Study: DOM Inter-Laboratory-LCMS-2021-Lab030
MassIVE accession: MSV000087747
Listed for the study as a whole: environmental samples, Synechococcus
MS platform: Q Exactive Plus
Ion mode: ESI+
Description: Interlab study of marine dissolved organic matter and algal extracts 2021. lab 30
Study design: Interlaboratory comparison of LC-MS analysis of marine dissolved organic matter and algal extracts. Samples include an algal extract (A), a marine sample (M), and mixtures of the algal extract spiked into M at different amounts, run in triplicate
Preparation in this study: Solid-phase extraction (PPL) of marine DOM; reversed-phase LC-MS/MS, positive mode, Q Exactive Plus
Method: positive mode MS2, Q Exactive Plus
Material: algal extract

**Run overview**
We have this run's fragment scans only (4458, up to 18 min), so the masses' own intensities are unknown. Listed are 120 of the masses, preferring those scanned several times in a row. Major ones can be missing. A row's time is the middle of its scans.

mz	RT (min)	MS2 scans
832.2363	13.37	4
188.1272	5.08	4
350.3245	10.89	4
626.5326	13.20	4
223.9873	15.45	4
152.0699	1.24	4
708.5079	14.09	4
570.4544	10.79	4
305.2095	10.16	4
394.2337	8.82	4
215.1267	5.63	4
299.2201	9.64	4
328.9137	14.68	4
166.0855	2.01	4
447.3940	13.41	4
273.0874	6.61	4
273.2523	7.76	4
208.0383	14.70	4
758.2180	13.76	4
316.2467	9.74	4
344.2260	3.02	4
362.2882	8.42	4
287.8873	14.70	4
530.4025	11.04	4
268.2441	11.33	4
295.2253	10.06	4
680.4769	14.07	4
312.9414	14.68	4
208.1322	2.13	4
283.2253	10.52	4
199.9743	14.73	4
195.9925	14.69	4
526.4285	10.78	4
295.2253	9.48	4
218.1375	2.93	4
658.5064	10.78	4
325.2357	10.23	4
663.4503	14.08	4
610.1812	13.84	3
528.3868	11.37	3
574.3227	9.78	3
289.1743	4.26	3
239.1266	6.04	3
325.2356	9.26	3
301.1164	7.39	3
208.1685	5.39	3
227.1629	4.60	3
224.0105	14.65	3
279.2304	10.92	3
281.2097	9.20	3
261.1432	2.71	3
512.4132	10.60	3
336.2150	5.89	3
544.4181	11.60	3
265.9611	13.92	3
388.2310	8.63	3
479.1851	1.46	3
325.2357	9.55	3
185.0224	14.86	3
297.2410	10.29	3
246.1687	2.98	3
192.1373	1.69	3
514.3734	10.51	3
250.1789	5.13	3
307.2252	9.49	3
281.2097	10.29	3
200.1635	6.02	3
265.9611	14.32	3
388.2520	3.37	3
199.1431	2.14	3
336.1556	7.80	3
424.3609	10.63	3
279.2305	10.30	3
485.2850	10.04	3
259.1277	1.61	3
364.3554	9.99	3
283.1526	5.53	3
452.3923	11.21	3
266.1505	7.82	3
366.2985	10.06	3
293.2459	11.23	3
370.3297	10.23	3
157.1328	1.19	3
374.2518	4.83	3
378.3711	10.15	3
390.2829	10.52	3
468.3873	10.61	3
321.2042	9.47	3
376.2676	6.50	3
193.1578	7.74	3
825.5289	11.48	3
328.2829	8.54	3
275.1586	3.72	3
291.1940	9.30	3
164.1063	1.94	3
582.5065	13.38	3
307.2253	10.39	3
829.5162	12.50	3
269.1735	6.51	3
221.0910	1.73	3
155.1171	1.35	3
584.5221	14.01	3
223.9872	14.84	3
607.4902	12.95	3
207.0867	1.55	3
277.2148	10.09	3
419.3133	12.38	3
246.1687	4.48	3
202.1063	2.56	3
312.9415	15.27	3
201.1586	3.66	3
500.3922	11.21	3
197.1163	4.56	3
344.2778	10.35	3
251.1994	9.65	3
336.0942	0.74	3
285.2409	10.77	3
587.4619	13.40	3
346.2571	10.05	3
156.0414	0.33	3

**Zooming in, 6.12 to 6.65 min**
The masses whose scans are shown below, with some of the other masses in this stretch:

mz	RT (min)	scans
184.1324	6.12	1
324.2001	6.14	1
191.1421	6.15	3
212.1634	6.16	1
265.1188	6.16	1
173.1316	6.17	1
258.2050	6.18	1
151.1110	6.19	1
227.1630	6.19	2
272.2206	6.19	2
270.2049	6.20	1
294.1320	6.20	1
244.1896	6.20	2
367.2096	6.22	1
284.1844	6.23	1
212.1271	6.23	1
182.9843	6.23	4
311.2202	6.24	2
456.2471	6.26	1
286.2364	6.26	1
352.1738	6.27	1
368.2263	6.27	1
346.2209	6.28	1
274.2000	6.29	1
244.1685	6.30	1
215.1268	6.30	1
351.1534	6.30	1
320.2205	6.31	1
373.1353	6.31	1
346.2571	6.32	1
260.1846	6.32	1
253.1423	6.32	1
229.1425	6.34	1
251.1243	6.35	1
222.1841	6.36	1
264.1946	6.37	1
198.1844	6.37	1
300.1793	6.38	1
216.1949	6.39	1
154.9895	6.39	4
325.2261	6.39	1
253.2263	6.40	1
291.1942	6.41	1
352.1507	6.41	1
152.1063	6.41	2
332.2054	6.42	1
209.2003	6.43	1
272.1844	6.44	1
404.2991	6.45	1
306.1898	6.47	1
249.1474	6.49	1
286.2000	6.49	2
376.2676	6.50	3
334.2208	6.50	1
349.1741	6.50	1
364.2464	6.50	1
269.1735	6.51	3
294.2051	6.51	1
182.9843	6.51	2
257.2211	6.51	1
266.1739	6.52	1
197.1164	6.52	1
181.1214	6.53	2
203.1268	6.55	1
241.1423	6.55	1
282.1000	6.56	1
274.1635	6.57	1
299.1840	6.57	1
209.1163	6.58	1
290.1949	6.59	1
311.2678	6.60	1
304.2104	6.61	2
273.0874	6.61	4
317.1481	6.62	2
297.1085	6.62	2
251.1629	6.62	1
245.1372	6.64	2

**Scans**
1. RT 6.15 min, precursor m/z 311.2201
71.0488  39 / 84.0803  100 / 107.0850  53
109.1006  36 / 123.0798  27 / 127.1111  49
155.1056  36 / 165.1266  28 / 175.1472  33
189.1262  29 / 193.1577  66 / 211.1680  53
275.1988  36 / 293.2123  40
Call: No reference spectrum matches. No formula scored well. Losses from the precursor: 2 H2O to 275.1988. Low-mass fragments fit 165.1266 C11H17O+, 155.1056 C9H15O2+, 127.1111 C8H15O+, 123.0798 C8H11O+, 109.1006 C8H13+, 107.0850 C8H11+, 84.0803 C5H10N+, 71.0488 C4H7O+. Commonly read as 84.0803 (lysine or pipecolate immonium), though other structures fit.

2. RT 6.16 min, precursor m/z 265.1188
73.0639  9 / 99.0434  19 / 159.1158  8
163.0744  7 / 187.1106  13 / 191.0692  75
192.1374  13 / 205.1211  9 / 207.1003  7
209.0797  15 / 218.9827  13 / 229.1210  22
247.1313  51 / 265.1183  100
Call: The ion is C13H22KO3+. This ion alone may not settle the call.

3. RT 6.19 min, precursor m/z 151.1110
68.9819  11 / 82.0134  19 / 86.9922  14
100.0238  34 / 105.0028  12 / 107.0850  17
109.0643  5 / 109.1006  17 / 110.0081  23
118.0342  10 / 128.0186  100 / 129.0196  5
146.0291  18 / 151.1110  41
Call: The ion is C10H15O+. Much of the strong signal is not assigned to this ion.

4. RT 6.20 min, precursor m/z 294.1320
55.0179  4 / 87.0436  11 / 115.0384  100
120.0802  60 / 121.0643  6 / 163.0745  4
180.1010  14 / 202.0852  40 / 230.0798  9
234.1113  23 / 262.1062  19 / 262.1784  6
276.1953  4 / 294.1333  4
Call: Likely COC(=O)CCC(=O)NC(Cc1ccccc1)C(=O)OC (C15H19NO5, [M+H]+). Class: Carboxylic acids and derivatives.
Annotated peaks: 294.1333 = precursor; 262.1062 = C14H16NO4+ (CH4O lost); 234.1113 = C13H16NO3+ (C2H4O2 lost); 230.0798 = C13H12NO3+; 202.0852 = C12H12NO2+ (C3H8O3 lost); 180.1010 = C10H14NO2+ from *NC(Cc1ccccc1)C(=O)OC; 163.0745 = C10H11O2+ from *C(Cc1ccccc1)C(=O)OC; 121.0643 = C8H9O+ (C7H11NO4 lost); 120.0802 = C8H10N+ phenylalanine immonium; 115.0384 = C5H7O3+ from *C(=O)CCC(=O)OC; 87.0436 = C4H7O2+ from *CCC(=O)OC; 55.0179 = C3H3O+
Possible structures for C15H19NO5 [M+H]+ (probability): COC(=O)CCC(=O)NC(Cc1ccccc1)C(=O)OC (0.74); other (0.26)

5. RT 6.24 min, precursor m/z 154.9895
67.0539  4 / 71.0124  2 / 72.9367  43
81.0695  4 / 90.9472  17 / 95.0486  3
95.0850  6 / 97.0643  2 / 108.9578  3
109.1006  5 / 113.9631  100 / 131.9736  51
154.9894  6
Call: Likely inorganic or metal-containing ion.

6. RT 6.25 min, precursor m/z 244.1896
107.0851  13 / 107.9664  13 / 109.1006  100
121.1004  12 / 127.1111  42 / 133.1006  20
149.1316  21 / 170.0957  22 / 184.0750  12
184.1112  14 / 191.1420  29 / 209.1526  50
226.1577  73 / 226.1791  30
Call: Best ion formula, uncertain: C13H26NO3+.
Annotated peaks: 226.1791 = C13H24NO2+ (H2O lost); 209.1526 = C13H21O2+ (H2O + NH3 lost); 191.1420 = C13H19O+ (2 H2O + NH3 lost); 149.1316 = C11H17+; 133.1006 = C10H13+; 127.1111 = C8H15O+ (C5H11NO2 lost); 121.1004 = C9H13+; 109.1006 = C8H13+ (C5H13NO3 lost); 107.0851 = C8H11+

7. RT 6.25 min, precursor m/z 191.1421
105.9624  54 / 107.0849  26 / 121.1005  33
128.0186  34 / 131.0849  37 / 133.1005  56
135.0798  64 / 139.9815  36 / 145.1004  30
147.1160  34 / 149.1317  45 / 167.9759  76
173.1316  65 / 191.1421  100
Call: The ion is C13H19O+.
Annotated peaks: 191.1421 = precursor; 173.1316 = C13H17+ (H2O lost); 149.1317 = C11H17+ (C2H2O lost); 147.1160 = C11H15+ (C2H4O lost); 145.1004 = C11H13+ (C2H6O lost); 135.0798 = C9H11O+ (C4H8 lost); 133.1005 = C10H13+ (C3H6O lost); 131.0849 = C10H11+ (C3H8O lost); 121.1005 = C9H13+ (C4H6O lost); 107.0849 = C8H11+ (C5H8O lost)

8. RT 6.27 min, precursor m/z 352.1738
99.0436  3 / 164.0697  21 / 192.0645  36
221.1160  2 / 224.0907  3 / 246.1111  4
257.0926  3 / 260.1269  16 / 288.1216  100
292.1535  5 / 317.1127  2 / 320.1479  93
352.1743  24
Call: C18H26NO6+; most likely C18H25NO6 as [M+H]+. No structure assigned.
Annotated peaks: 352.1743 = precursor; 320.1479 = C17H22NO5+ (CH4O lost); 292.1535 = C16H22NO4+ (C2H4O2 lost); 288.1216 = C16H18NO4+; 260.1269 = C15H18NO3+ (C3H8O3 lost); 192.0645 = C10H10NO3+ (C8H16O3 lost); 164.0697 = C9H10NO2+ (C9H16O4 lost)

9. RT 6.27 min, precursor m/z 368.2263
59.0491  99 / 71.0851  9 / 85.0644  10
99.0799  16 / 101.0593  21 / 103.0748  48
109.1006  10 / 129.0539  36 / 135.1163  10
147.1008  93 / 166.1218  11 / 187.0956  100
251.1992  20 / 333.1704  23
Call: Best ion formula, uncertain: C16H34NO8+. This ion alone may not settle the call.
Annotated peaks: 187.0956 = C9H15O4+; 166.1218 = C10H16NO+; 147.1008 = C7H15O3+; 135.1163 = C10H15+; 129.0539 = C6H9O3+; 109.1006 = C8H13+; 103.0748 = C5H11O2+; 101.0593 = C5H9O2+; 99.0799 = C6H11O+; 85.0644 = C5H9O+; 71.0851 = C5H11+; 59.0491 = C3H7O+

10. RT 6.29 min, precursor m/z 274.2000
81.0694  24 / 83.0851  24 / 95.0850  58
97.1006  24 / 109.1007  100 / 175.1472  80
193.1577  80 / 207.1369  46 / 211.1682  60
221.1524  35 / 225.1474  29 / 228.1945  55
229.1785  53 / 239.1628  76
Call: The ion is C14H28NO4+.
Annotated peaks: 239.1628 = C14H23O3+ (H2O + NH3 lost); 229.1785 = C13H25O3+ (CH3NO lost); 228.1945 = C13H26NO2+ (CH2O2 lost); 225.1474 = C13H21O3+; 221.1524 = C14H21O2+ (2 H2O + NH3 lost); 211.1682 = C13H23O2+ (CH5NO2 lost); 207.1369 = C13H19O2+; 193.1577 = C13H21O+; 175.1472 = C13H19+; 109.1007 = C8H13+ (C6H15NO4 lost); 97.1006 = C7H13+ (C7H15NO4 lost); 95.0850 = C7H11+ (C7H17NO4 lost); 83.0851 = C6H11+ (C8H17NO4 lost); 81.0694 = C6H9+ (C8H19NO4 lost)

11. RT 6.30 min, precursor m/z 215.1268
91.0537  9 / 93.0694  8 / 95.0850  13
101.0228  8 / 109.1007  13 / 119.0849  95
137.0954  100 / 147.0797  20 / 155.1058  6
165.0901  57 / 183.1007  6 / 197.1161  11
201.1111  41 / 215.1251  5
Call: The ion is C11H19O4+.
Annotated peaks: 215.1251 = precursor; 201.1111 = C10H17O4+ (CH2 lost); 197.1161 = C11H17O3+ (H2O lost); 183.1007 = C10H15O3+ (CH4O lost); 165.0901 = C10H13O2+; 155.1058 = C9H15O2+ (C2H4O2 lost); 147.0797 = C10H11O+; 137.0954 = C9H13O+ (C2H6O3 lost); 119.0849 = C9H11+; 109.1007 = C8H13+ (C3H6O4 lost); 101.0228 = C4H5O3+ (C7H14O lost); 95.0850 = C7H11+ (C4H8O4 lost); 93.0694 = C7H9+ (C4H10O4 lost); 91.0537 = C7H7+

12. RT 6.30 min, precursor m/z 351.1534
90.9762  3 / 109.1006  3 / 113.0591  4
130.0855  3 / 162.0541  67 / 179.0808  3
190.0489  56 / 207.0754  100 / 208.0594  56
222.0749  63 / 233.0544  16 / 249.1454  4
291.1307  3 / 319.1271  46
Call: Best ion formula, uncertain: C17H23N2O6+.
Annotated peaks: 319.1271 = C16H19N2O5+ (CH4O lost); 233.0544 = C11H9N2O4+ (C6H14O2 lost); 222.0749 = C11H12NO4+ (C6H11NO2 lost); 208.0594 = C10H10NO4+ (C7H13NO2 lost); 207.0754 = C10H11N2O3+ (C7H12O3 lost); 190.0489 = C10H8NO3+ (C7H15NO3 lost); 162.0541 = C9H8NO2+ (C8H15NO4 lost)

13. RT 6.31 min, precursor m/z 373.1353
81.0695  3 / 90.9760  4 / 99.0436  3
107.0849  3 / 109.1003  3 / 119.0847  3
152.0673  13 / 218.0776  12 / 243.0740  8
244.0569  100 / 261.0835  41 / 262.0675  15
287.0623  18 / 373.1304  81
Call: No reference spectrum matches. Tentative formulas, best first: C12H26N2O9P+, score 0.09.

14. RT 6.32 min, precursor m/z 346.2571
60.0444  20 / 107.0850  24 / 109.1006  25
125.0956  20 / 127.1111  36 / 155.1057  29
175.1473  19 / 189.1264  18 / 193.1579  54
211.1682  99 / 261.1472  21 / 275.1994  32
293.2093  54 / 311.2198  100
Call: C18H36NO5+; most likely C18H32O5 as [M+NH4]+. No structure assigned.
Annotated peaks: 311.2198 = C18H31O4+ (H2O + NH3 lost); 293.2093 = C18H29O3+ (2 H2O + NH3 lost); 275.1994 = C18H27O2+; 211.1682 = C13H23O2+ (C5H13NO3 lost); 189.1264 = C13H17O+; 175.1473 = C13H19+; 155.1057 = C9H15O2+ (C9H21NO3 lost); 127.1111 = C8H15O+; 125.0956 = C8H13O+; 109.1006 = C8H13+; 107.0850 = C8H11+

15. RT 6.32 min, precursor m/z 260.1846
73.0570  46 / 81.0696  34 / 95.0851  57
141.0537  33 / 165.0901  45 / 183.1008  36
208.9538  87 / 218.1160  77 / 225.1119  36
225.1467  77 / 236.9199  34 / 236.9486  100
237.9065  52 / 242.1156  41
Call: The ion is C13H26NO4+. This scan alone may not settle the call.

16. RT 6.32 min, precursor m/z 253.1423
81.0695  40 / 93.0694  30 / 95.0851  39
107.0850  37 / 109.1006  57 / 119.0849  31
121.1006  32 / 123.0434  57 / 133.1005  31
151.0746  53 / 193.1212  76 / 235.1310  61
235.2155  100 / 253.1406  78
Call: C14H21O4+; most likely C14H20O4 as [M+H]+. No structure assigned.
Annotated peaks: 253.1406 = precursor; 235.1310 = C14H19O3+ (H2O lost); 193.1212 = C12H17O2+ (C2H4O2 lost); 151.0746 = C9H11O2+ (C5H10O2 lost); 133.1005 = C10H13+ (C4H8O4 lost); 123.0434 = C7H7O2+ (C7H14O2 lost); 121.1006 = C9H13+ (C5H8O4 lost); 119.0849 = C9H11+ (C5H10O4 lost); 109.1006 = C8H13+ (C6H8O4 lost); 107.0850 = C8H11+ (C6H10O4 lost); 95.0851 = C7H11+ (C7H10O4 lost); 93.0694 = C7H9+ (C7H12O4 lost); 81.0695 = C6H9+ (C8H12O4 lost)

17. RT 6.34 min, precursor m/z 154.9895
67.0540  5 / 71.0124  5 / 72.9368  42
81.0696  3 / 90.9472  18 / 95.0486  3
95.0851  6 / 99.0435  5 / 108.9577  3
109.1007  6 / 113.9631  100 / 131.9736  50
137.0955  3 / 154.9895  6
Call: Likely inorganic or metal-containing ion.

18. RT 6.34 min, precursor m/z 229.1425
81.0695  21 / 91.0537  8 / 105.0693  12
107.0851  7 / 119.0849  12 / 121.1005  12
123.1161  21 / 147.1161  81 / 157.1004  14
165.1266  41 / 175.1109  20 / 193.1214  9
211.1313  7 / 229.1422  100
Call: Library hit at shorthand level: FA 12:2;O2 | C12H20O4 | [M+H]+. Belongs to fatty acid.
Annotated peaks: 229.1422 = precursor; 193.1214 = C12H17O2+ (2 H2O lost); 175.1109 = C12H15O+ (3 H2O lost); 165.1266 = C11H17O+ (CH2O2 + H2O lost); 157.1004 = C12H13+; 147.1161 = C11H15+; 123.1161 = C9H15+ (C3H6O4 lost); 121.1005 = C9H13+ (C3H8O4 lost); 119.0849 = C9H11+; 107.0851 = C8H11+ (C4H10O4 lost); 105.0693 = C8H9+; 91.0537 = C7H7+; 81.0695 = C6H9+ (C6H12O4 lost)

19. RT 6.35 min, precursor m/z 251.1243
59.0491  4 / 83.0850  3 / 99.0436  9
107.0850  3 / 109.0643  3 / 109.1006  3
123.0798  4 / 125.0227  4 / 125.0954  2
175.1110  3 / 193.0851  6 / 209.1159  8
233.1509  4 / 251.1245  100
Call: Comes out with scan 18, and the two masses fit one molecule, C12H20O4, as [M+H]+ there and [M+Na]+ here. So this ion is probably C12H20NaO4+.
Annotated peaks: 251.1245 = precursor; 209.1159 = C12H17O3+; 175.1110 = C12H15O+; 125.0954 = C8H13O+ (C4H7NaO3 lost); 125.0227 = C6H5O3+; 123.0798 = C8H11O+ (C4H9NaO3 lost); 109.1006 = C8H13+ (C4H7NaO4 lost); 109.0643 = C7H9O+ (C5H11NaO3 lost); 107.0850 = C8H11+ (C4H9NaO4 lost); 99.0436 = C5H7O2+ (C7H13NaO2 lost); 83.0850 = C6H11+ (C6H9NaO4 lost); 59.0491 = C3H7O+ (C9H13NaO3 lost)

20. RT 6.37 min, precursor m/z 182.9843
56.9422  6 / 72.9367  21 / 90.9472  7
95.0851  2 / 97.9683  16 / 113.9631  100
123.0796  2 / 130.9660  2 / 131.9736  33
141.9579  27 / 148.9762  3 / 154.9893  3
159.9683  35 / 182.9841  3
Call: Likely inorganic or metal-containing ion.

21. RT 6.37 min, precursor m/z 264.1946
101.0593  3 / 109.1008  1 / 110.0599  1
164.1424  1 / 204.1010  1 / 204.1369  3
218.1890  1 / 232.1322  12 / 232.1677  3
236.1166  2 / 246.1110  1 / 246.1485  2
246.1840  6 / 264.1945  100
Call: C16H26NO2+; most likely C16H25NO2 as [M+H]+. No structure assigned.

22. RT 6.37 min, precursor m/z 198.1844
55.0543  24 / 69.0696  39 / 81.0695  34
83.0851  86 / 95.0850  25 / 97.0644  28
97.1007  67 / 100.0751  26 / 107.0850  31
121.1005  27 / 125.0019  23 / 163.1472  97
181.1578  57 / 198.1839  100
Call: The ion is C12H24NO+.
Annotated peaks: 198.1839 = precursor; 181.1578 = C12H21O+ (NH3 lost); 163.1472 = C12H19+ (H2O + NH3 lost); 121.1005 = C9H13+; 107.0850 = C8H11+; 100.0751 = C5H10NO+ (C7H14 lost); 97.1007 = C7H13+ (C5H11NO lost); 97.0644 = C6H9O+ (C6H15N lost); 95.0850 = C7H11+ (C5H13NO lost); 83.0851 = C6H11+ (C6H13NO lost); 81.0695 = C6H9+ (C6H15NO lost); 69.0696 = C5H9+ (C7H15NO lost); 55.0543 = C4H7+ (C8H17NO lost)

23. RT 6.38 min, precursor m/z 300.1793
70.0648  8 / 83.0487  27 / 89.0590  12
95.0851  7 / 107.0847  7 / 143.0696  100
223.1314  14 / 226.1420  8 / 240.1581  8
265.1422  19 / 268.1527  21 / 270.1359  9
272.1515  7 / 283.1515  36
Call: The ion is C15H26NO5+.
Annotated peaks: 283.1515 = C15H23O5+ (NH3 lost); 268.1527 = C14H22NO4+ (CH4O lost); 265.1422 = C15H21O4+ (H2O + NH3 lost); 240.1581 = C13H22NO3+ (C2H4O2 lost); 226.1420 = C12H20NO3+ (C3H6O2 lost); 223.1314 = C13H19O3+ (C2H7NO2 lost); 143.0696 = C7H11O3+ (C8H15NO2 lost); 107.0847 = C8H11+ (C7H15NO5 lost); 95.0851 = C7H11+; 89.0590 = C4H9O2+; 83.0487 = C5H7O+

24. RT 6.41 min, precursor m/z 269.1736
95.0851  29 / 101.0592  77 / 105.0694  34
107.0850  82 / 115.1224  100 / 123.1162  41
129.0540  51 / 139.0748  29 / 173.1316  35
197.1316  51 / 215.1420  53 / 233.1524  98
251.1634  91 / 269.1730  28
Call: The ion is C15H25O4+.
Annotated peaks: 269.1730 = precursor; 251.1634 = C15H23O3+ (H2O lost); 233.1524 = C15H21O2+ (2 H2O lost); 215.1420 = C15H19O+ (3 H2O lost); 197.1316 = C15H17+; 173.1316 = C13H17+; 139.0748 = C8H11O2+ (C7H14O2 lost); 129.0540 = C6H9O3+ (C9H16O lost); 123.1162 = C9H15+ (C6H10O4 lost); 107.0850 = C8H11+ (C7H14O4 lost); 105.0694 = C8H9+ (C7H16O4 lost); 101.0592 = C5H9O2+ (C10H16O2 lost); 95.0851 = C7H11+ (C8H14O4 lost)

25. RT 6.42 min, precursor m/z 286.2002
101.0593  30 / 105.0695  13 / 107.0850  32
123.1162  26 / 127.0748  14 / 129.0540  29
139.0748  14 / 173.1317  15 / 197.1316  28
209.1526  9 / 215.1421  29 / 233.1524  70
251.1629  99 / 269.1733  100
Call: The ion is C15H28NO4+.
Annotated peaks: 269.1733 = C15H25O4+ (NH3 lost); 251.1629 = C15H23O3+ (H2O + NH3 lost); 233.1524 = C15H21O2+ (2 H2O + NH3 lost); 215.1421 = C15H19O+; 209.1526 = C13H21O2+ (C2H7NO2 lost); 197.1316 = C15H17+; 173.1317 = C13H17+; 139.0748 = C8H11O2+ (C7H17NO2 lost); 129.0540 = C6H9O3+ (C9H19NO lost); 127.0748 = C7H11O2+ (C8H17NO2 lost); 123.1162 = C9H15+ (C6H13NO4 lost); 107.0850 = C8H11+ (C7H17NO4 lost); 105.0695 = C8H9+; 101.0593 = C5H9O2+ (C10H19NO2 lost)

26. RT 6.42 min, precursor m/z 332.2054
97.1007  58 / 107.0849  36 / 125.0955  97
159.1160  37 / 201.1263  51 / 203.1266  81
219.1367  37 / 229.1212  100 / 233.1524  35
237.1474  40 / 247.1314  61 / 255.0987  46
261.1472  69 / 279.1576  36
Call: C16H30NO6+; most likely C16H26O6 as [M+NH4]+. No structure assigned.
Annotated peaks: 279.1576 = C16H23O4+ (2 H2O + NH3 lost); 261.1472 = C16H21O3+; 247.1314 = C15H19O3+; 237.1474 = C14H21O3+; 233.1524 = C15H21O2+; 229.1212 = C15H17O2+; 219.1367 = C14H19O2+; 203.1266 = C10H19O4+ (C6H11NO2 lost); 201.1263 = C14H17O+; 159.1160 = C12H15+; 125.0955 = C8H13O+; 107.0849 = C8H11+; 97.1007 = C7H13+

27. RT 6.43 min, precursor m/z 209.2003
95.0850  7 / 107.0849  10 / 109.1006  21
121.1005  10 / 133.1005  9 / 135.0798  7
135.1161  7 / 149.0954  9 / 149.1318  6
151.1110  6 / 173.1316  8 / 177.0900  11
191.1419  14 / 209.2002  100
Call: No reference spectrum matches. No formula scored well. Low-mass fragments fit 149.1318 C11H17+, 135.1161 C10H15+, 121.1005 C9H13+, 109.1006 C8H13+, 107.0849 C8H11+, 95.0850 C7H11+.

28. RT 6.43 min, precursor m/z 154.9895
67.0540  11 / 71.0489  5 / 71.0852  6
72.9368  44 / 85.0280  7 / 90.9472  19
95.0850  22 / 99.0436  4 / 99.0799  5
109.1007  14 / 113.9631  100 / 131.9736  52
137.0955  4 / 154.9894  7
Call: Likely inorganic or metal-containing ion.

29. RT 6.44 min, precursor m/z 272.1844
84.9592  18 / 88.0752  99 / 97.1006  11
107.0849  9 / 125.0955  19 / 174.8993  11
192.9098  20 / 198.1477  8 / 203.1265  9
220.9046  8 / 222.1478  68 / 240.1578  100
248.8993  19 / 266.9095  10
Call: The ion is C14H26NO4+.
Annotated peaks: 240.1578 = C13H22NO3+ (CH4O lost); 222.1478 = C13H20NO2+; 203.1265 = C10H19O4+ (C4H7N lost); 198.1477 = C11H20NO2+ (C3H6O2 lost); 125.0955 = C8H13O+ (C6H13NO3 lost); 107.0849 = C8H11+ (C6H15NO4 lost); 97.1006 = C7H13+ (C7H13NO4 lost); 88.0752 = C4H10NO+ (C10H16O3 lost)

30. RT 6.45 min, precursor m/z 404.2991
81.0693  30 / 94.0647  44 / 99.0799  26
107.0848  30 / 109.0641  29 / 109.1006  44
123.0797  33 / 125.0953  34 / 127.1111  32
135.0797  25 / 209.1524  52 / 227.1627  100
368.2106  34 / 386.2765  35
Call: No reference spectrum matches. Tentative formulas, best first: C21H42NO6+, score 0.52. Under C21H42NO6+: assigned product ions: 227.1627 C13H23O3+, 209.1524 C13H21O2+, 135.0797 C9H11O+, 127.1111 C8H15O+, 125.0953 C8H13O+, 123.0797 C8H11O+, 109.1006 C8H13+, 109.0641 C7H9O+, 107.0848 C8H11+, 99.0799 C6H11O+, 81.0693 C6H9+.

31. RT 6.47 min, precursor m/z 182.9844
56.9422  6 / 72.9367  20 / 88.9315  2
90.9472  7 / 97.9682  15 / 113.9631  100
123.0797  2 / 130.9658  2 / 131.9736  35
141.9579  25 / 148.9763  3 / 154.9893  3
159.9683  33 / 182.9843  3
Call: Likely inorganic or metal-containing ion.

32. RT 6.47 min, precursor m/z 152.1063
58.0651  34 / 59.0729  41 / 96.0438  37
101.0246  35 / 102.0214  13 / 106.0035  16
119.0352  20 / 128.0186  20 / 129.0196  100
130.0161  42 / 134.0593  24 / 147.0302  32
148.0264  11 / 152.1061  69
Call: Best ion formula, uncertain: C9H14NO+.

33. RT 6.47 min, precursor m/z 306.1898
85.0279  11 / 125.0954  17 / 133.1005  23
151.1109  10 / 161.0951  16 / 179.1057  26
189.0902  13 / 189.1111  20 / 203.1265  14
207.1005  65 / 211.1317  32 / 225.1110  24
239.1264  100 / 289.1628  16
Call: C14H28NO6+; most likely C14H24O6 as [M+NH4]+. No structure assigned.
Annotated peaks: 289.1628 = C14H25O6+ (NH3 lost); 239.1264 = C13H19O4+; 225.1110 = C12H17O4+; 211.1317 = C12H19O3+; 207.1005 = C12H15O3+; 203.1265 = C10H19O4+ (C4H9NO2 lost); 189.1111 = C9H17O4+ (C5H11NO2 lost); 189.0902 = C12H13O2+; 179.1057 = C11H15O2+; 161.0951 = C11H13O+; 151.1109 = C10H15O+; 133.1005 = C10H13+; 125.0954 = C8H13O+ (C6H15NO5 lost); 85.0279 = C4H5O2+

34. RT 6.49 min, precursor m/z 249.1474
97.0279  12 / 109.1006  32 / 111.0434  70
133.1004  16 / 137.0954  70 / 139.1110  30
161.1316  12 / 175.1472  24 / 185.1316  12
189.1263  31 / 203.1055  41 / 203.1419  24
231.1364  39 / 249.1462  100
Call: The ion is C15H21O3+.
Annotated peaks: 249.1462 = precursor; 231.1364 = C15H19O2+ (H2O lost); 203.1419 = C14H19O+ (CH2O2 lost); 203.1055 = C13H15O2+ (C2H6O lost); 189.1263 = C13H17O+ (C2H4O2 lost); 185.1316 = C14H17+ (CH2O2 + H2O lost); 175.1472 = C13H19+ (C2H2O3 lost); 161.1316 = C12H17+ (C3H4O3 lost); 139.1110 = C9H15O+ (C6H6O2 lost); 137.0954 = C9H13O+ (C6H8O2 lost); 133.1004 = C10H13+ (C5H8O3 lost); 111.0434 = C6H7O2+ (C9H14O lost); 109.1006 = C8H13+ (C7H8O3 lost); 97.0279 = C5H5O2+ (C10H16O lost)

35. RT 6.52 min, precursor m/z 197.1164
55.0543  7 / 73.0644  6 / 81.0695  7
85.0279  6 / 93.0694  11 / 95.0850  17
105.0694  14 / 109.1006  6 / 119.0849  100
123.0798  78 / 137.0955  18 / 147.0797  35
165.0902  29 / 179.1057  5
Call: The ion is C11H17O3+.
Annotated peaks: 179.1057 = C11H15O2+ (H2O lost); 165.0902 = C10H13O2+ (CH4O lost); 147.0797 = C10H11O+; 137.0955 = C9H13O+ (C2H4O2 lost); 123.0798 = C8H11O+ (C3H6O2 lost); 119.0849 = C9H11+ (C2H6O3 lost); 109.1006 = C8H13+ (C3H4O3 lost); 105.0694 = C8H9+ (C3H8O3 lost); 95.0850 = C7H11+ (C4H6O3 lost); 93.0694 = C7H9+ (C4H8O3 lost); 85.0279 = C4H5O2+ (C7H12O lost); 81.0695 = C6H9+ (C5H8O3 lost); 73.0644 = C4H9O+ (C7H8O2 lost); 55.0543 = C4H7+ (C7H10O3 lost)

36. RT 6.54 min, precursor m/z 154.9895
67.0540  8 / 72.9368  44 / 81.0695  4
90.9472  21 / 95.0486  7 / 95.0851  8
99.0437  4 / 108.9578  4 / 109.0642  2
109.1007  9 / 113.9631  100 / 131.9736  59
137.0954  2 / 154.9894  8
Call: Likely inorganic or metal-containing ion.

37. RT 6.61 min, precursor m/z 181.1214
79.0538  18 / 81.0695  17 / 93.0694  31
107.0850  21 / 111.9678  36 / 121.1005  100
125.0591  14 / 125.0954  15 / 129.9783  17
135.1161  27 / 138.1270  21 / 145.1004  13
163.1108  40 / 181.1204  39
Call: C11H17O2+; most likely C11H16O2 as [M+H]+. No structure assigned.
Annotated peaks: 181.1204 = precursor; 163.1108 = C11H15O+ (H2O lost); 145.1004 = C11H13+ (2 H2O lost); 135.1161 = C10H15+ (CH2O2 lost); 125.0954 = C8H13O+ (C3H4O lost); 125.0591 = C7H9O2+ (C4H8 lost); 121.1005 = C9H13+ (C2H4O2 lost); 107.0850 = C8H11+ (C3H6O2 lost); 93.0694 = C7H9+ (C4H8O2 lost); 81.0695 = C6H9+ (C5H8O2 lost); 79.0538 = C6H7+ (C5H10O2 lost)

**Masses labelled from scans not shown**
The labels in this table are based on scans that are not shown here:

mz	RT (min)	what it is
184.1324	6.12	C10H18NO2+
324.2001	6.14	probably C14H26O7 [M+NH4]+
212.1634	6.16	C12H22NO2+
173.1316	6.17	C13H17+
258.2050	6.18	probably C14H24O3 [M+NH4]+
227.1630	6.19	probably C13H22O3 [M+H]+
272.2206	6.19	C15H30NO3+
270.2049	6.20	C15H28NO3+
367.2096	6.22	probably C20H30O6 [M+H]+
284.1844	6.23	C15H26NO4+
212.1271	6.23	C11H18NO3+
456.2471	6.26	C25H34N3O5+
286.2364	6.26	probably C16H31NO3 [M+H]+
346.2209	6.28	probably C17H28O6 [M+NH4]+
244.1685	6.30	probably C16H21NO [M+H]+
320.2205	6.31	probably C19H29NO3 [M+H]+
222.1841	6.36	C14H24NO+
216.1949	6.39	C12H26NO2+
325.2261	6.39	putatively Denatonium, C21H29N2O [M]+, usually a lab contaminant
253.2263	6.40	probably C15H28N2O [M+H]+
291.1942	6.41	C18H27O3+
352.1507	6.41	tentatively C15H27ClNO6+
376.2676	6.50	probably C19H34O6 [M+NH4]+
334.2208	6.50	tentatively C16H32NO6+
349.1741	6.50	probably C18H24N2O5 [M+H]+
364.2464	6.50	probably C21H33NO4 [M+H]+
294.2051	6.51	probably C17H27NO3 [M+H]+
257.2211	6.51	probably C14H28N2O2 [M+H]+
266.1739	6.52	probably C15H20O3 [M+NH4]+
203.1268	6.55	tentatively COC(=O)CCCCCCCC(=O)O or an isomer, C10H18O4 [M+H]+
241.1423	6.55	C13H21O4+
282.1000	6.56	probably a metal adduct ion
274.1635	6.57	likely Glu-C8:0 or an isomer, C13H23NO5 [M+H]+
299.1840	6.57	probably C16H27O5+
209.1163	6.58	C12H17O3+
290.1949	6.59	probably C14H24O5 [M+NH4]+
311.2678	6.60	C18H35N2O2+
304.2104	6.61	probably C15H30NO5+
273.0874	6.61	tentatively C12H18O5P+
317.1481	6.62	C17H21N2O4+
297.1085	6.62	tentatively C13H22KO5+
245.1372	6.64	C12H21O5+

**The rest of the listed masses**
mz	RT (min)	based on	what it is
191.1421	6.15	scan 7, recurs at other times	C13H19O+ (perhaps background, or a peak's tail)
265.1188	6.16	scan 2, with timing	probably [M+K]+ of the molecule that gives 227.1630 (C13H22O3)
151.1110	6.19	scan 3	probably C10H15O+ (the spectrum may be mixed)
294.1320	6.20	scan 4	likely COC(=O)CCC(=O)NC(Cc1ccccc1)C(=O)OC, C15H19NO5 [M+H]+
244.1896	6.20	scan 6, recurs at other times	tentatively C13H26NO3+ (perhaps background, or a peak's tail)
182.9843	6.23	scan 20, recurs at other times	probably an inorganic or metal-containing ion (perhaps background, or a peak's tail)
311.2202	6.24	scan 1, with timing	probably [M+H-H2O]+ of the molecule that gives 346.2571 (C18H32O5)
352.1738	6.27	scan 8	probably C18H25NO6 [M+H]+
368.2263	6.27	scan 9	tentatively C16H34NO8+
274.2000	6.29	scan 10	C14H28NO4+
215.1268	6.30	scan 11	C11H19O4+
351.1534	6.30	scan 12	tentatively C17H23N2O6+
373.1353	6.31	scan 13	no label
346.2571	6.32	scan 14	probably C18H32O5 [M+NH4]+
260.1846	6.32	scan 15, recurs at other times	probably C13H26NO4+ (perhaps background, or a peak's tail)
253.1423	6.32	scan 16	probably C14H20O4 [M+H]+
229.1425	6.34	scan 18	putatively FA 12:2;O2, C12H20O4 [M+H]+
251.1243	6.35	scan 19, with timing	probably [M+Na]+ of the molecule that gives 229.1425 (putatively FA 12:2;O2)
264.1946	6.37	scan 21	probably C16H25NO2 [M+H]+
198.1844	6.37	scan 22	C12H24NO+
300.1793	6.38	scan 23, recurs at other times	C15H26NO5+ (perhaps background, or a peak's tail)
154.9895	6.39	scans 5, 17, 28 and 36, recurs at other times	probably an inorganic or metal-containing ion (perhaps background, or a peak's tail)
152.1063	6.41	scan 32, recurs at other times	tentatively C9H14NO+ (perhaps background, or a peak's tail)
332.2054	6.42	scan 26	probably C16H26O6 [M+NH4]+
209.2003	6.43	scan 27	no label
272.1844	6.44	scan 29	C14H26NO4+
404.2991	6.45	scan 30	no label
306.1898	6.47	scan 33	probably C14H24O6 [M+NH4]+
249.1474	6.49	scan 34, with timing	probably [M+H]+ of the molecule that gives 266.1739 (C15H20O3)
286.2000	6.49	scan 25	C15H28NO4+
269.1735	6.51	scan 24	C15H25O4+
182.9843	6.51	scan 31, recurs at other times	probably an inorganic or metal-containing ion (perhaps background, or a peak's tail)
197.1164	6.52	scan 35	C11H17O3+
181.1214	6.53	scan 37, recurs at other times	probably C11H16O2 [M+H]+ (perhaps background, or a peak's tail)
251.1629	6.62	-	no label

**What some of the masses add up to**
- At 6.19 min, 2 masses probably come from one molecule, C13H22O3: 227.1630 [M+H]+ and 265.1188 [M+K]+.
- At 6.32 min, 2 masses probably come from one molecule, C18H32O5: 346.2571 [M+NH4]+ and 311.2202 [M+H-H2O]+.
- At 6.34 min, 2 masses probably come from one molecule, putatively FA 12:2;O2 (C12H20O4): 229.1425 [M+H]+ and 251.1243 [M+Na]+.
- At 6.52 min, 2 masses probably come from one molecule, C15H20O3: 266.1739 [M+NH4]+ and 249.1474 [M+H]+.